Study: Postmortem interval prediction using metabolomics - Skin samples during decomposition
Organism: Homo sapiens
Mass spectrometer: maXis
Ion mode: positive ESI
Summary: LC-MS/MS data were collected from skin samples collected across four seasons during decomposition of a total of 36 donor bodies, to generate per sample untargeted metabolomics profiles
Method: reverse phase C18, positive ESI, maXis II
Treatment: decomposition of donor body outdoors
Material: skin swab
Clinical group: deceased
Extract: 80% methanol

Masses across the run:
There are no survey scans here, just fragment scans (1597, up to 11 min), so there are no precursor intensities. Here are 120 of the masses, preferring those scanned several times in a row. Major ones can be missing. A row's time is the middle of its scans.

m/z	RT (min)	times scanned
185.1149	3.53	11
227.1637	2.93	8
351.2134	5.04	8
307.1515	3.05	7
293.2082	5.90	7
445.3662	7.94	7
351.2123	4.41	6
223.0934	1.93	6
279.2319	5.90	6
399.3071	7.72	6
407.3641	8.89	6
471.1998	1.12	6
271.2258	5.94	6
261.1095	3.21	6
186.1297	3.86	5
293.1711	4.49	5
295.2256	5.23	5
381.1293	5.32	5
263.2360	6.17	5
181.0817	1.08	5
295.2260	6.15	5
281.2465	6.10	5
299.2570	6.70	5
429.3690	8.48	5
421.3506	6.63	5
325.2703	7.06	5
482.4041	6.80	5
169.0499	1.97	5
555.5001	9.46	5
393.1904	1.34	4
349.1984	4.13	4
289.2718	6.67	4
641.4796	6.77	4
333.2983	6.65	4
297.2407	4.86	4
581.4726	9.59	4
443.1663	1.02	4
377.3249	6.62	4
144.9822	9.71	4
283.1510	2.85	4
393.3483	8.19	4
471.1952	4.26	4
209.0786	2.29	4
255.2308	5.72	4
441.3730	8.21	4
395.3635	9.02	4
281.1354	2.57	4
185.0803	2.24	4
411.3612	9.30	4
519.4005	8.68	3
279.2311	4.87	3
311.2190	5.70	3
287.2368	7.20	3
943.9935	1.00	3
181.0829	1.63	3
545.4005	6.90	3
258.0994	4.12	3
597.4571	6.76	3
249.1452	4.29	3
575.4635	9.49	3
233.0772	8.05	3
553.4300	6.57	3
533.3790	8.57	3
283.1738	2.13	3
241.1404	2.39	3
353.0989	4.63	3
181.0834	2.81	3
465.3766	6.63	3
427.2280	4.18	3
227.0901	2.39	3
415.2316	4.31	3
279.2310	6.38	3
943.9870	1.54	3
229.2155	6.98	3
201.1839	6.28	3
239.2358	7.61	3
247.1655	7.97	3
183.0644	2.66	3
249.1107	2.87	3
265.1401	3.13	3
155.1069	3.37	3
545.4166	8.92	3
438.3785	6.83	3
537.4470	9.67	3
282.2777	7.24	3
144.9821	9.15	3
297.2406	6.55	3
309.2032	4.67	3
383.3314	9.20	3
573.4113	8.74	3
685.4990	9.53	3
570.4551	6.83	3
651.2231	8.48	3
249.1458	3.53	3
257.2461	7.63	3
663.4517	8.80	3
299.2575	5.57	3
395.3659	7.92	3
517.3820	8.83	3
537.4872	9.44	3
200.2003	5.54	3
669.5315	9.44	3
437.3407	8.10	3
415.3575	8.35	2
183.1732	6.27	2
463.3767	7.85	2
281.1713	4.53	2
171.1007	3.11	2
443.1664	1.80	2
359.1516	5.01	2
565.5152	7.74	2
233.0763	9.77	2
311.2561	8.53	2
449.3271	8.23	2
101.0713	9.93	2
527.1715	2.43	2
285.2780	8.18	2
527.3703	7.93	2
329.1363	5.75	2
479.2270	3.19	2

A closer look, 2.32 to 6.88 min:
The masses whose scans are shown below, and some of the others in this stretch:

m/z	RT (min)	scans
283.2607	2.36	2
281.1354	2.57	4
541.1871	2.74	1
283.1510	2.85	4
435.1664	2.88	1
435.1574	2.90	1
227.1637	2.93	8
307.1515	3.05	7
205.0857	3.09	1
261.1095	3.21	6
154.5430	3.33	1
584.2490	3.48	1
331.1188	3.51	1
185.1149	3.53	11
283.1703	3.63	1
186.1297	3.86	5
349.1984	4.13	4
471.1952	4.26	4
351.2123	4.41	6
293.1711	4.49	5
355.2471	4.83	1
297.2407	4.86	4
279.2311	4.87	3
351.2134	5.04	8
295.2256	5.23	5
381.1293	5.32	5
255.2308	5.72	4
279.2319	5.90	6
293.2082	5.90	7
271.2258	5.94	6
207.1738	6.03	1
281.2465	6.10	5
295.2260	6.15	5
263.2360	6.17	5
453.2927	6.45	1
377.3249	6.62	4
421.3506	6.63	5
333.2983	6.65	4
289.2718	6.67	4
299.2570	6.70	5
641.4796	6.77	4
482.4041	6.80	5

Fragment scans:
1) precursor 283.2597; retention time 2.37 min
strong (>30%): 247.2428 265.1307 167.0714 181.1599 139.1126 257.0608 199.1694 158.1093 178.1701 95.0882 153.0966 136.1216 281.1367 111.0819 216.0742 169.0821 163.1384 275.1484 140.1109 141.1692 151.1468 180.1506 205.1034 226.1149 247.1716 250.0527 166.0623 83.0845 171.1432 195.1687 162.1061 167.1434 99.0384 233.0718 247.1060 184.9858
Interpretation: Tentative composition C18H35O2+. This scan alone may not settle the call.

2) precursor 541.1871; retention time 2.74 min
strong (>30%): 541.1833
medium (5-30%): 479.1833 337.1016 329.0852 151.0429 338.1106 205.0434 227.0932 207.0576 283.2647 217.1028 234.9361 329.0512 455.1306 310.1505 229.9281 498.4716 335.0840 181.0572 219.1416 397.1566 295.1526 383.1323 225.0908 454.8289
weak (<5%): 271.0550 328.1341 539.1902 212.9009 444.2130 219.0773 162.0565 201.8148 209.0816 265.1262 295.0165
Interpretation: Tentative composition C23H34NaO13+. Another ion of the same compound would help confirm this.

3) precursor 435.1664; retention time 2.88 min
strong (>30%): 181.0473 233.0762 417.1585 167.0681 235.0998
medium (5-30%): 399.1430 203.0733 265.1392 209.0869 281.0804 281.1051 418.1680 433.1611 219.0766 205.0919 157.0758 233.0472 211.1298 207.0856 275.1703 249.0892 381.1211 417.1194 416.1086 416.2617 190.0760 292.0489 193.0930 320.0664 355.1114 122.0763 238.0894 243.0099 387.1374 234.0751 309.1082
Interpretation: Tentative formulas, best first: C18H28N4NaO5S+ 0.08. Precursor loses H2O to 417.1585.

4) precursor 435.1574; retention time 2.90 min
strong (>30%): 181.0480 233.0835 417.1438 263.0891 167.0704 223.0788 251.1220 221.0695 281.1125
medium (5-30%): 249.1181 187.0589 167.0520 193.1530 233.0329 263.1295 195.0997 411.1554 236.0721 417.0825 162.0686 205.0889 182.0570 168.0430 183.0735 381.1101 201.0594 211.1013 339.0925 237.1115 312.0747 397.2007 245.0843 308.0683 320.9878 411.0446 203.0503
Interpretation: Tentative formulas, best first: C21H27N2O6S+ 0.22.

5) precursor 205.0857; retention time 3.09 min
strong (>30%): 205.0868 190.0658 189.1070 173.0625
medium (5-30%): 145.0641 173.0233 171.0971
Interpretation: Ion formula C12H13O3+; adduct and structure open. This scan alone may not settle the call. Some main peaks are unassigned, so the spectrum may be mixed.

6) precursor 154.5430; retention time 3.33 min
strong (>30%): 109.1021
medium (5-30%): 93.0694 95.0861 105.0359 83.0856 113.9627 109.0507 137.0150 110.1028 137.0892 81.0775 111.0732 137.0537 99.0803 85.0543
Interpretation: No annotation.

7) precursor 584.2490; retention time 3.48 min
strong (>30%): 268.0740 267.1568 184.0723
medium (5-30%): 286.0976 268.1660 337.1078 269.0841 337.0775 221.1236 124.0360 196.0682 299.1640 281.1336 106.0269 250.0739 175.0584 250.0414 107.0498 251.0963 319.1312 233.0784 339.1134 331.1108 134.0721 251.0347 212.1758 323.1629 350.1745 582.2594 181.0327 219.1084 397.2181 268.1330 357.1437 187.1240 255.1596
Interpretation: Tentative formulas, best first: C31H38NO10+ 0.18.

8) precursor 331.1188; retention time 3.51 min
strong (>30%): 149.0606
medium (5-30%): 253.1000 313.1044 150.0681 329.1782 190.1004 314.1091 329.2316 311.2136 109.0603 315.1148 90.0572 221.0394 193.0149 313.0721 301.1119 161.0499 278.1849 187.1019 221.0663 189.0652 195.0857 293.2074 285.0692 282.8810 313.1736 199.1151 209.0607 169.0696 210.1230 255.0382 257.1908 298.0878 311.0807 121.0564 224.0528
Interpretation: Precursor loses CH2O to 301.1119, C2H8NO4P to 190.1004.

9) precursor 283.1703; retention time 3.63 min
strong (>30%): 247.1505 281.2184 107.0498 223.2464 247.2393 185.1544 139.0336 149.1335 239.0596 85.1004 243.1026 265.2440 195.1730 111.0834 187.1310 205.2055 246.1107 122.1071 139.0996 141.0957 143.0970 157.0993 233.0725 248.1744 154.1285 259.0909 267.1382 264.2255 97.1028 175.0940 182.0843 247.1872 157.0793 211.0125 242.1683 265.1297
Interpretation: Tentative composition C19H23O2+. This scan alone may not settle the call. Some main peaks are unassigned, so the spectrum may be mixed.

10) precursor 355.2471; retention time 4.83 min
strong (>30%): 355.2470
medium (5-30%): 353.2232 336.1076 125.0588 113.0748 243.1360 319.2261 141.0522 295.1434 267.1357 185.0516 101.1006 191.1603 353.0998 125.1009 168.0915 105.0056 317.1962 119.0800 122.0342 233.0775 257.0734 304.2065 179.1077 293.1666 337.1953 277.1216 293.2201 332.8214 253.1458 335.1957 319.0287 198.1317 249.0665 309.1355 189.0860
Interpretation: Precursor loses 2 H2O to 319.2261. Low-mass fragments fit 119.0800 C4H11N2O2+.

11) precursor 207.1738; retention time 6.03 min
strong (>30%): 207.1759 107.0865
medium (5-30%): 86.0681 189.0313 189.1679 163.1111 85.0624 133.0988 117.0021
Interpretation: Tentative composition C14H23O+.

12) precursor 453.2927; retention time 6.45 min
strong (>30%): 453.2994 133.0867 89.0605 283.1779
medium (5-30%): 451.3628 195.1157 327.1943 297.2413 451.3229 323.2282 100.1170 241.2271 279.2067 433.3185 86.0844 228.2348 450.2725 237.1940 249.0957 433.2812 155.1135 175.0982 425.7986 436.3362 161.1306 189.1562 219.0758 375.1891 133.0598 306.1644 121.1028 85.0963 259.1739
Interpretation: Low-mass fragments fit 121.1028 C9H13+, 89.0605 C4H9O2+. Often a marker: 89.0605 (polyethylene glycol unit); isomers are possible.

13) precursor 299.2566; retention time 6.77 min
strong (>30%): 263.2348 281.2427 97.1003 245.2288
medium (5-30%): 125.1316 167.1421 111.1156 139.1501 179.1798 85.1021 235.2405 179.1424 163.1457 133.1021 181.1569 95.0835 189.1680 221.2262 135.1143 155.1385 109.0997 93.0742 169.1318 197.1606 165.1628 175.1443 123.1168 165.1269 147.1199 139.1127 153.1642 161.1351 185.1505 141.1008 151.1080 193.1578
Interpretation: Precursor loses 2 H2O to 263.2348, CH2O2 + H2O to 235.2405. Low-mass fragments fit 153.1642 C11H21+, 125.1316 C9H17+, 111.1156 C8H15+, 97.1003 C7H13+, 85.1021 C6H13+.

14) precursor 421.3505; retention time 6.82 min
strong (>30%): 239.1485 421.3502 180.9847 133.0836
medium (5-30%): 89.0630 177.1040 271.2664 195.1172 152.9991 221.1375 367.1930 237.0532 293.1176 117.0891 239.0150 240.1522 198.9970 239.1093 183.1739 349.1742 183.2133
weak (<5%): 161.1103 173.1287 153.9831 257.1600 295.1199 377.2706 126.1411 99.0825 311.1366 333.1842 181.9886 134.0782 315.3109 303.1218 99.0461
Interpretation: Tentative composition C23H49O6+. This scan alone may not settle the call.

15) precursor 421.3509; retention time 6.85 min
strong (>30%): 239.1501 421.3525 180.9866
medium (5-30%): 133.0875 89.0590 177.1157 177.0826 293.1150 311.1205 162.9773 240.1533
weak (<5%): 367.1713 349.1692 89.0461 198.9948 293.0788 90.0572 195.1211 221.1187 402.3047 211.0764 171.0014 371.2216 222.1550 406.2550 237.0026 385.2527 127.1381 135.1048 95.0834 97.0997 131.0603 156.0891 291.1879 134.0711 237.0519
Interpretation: Tentative composition C23H49O6+.
Candidates for C23H48O6 [M+H]+, with the chance of each: 2-[2-[2-[2-(2-tridecoxyethoxy)ethoxy]ethoxy]ethoxy]ethanol, CCCCCCCCCCCCCOCCOCCOCCOCCOCCO (9%) | CCCCCCCCCC(CCC)OCCOCCOCCOCCOCCO (5%) | other (86%)
Peak formulas, by exact mass: 421.3525 C23H49O6+ precursor | 239.1501 C10H23O6+ | 195.1211 C8H19O5+

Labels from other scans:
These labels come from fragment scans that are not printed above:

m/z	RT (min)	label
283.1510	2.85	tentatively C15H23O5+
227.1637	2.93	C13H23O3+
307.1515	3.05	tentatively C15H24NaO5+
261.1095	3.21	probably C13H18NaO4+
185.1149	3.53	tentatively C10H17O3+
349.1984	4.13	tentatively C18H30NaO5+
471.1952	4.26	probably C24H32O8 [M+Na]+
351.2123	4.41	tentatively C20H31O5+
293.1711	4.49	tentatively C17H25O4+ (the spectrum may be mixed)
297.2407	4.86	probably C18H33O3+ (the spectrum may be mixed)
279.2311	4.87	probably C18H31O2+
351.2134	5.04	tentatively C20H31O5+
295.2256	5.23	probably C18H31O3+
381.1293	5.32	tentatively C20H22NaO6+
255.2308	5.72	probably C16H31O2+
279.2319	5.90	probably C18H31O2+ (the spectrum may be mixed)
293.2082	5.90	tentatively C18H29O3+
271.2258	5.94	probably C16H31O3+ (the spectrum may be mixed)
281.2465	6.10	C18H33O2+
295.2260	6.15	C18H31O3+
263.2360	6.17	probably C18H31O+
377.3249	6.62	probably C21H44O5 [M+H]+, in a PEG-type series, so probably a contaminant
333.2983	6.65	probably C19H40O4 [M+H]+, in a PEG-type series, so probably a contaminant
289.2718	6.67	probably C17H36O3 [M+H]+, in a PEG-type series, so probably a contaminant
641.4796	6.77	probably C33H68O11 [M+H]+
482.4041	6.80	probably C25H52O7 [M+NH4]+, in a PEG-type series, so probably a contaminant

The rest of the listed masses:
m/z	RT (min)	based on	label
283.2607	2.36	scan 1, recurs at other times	tentatively C18H35O2+ (perhaps background, or a peak's tail)
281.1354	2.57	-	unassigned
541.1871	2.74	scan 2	tentatively C23H34NaO13+
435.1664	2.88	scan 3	unassigned
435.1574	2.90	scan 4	unassigned
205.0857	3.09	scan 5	probably C12H13O3+ (the spectrum may be mixed)
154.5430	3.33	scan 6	unassigned
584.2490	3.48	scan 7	unassigned
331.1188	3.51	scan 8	unassigned
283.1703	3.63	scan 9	tentatively C19H23O2+ (the spectrum may be mixed)
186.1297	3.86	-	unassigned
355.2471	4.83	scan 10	unassigned
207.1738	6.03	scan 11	tentatively C14H23O+
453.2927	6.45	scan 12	unassigned
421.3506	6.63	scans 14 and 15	tentatively C23H49O6+, in a PEG-type series, so probably a contaminant
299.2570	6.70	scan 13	unassigned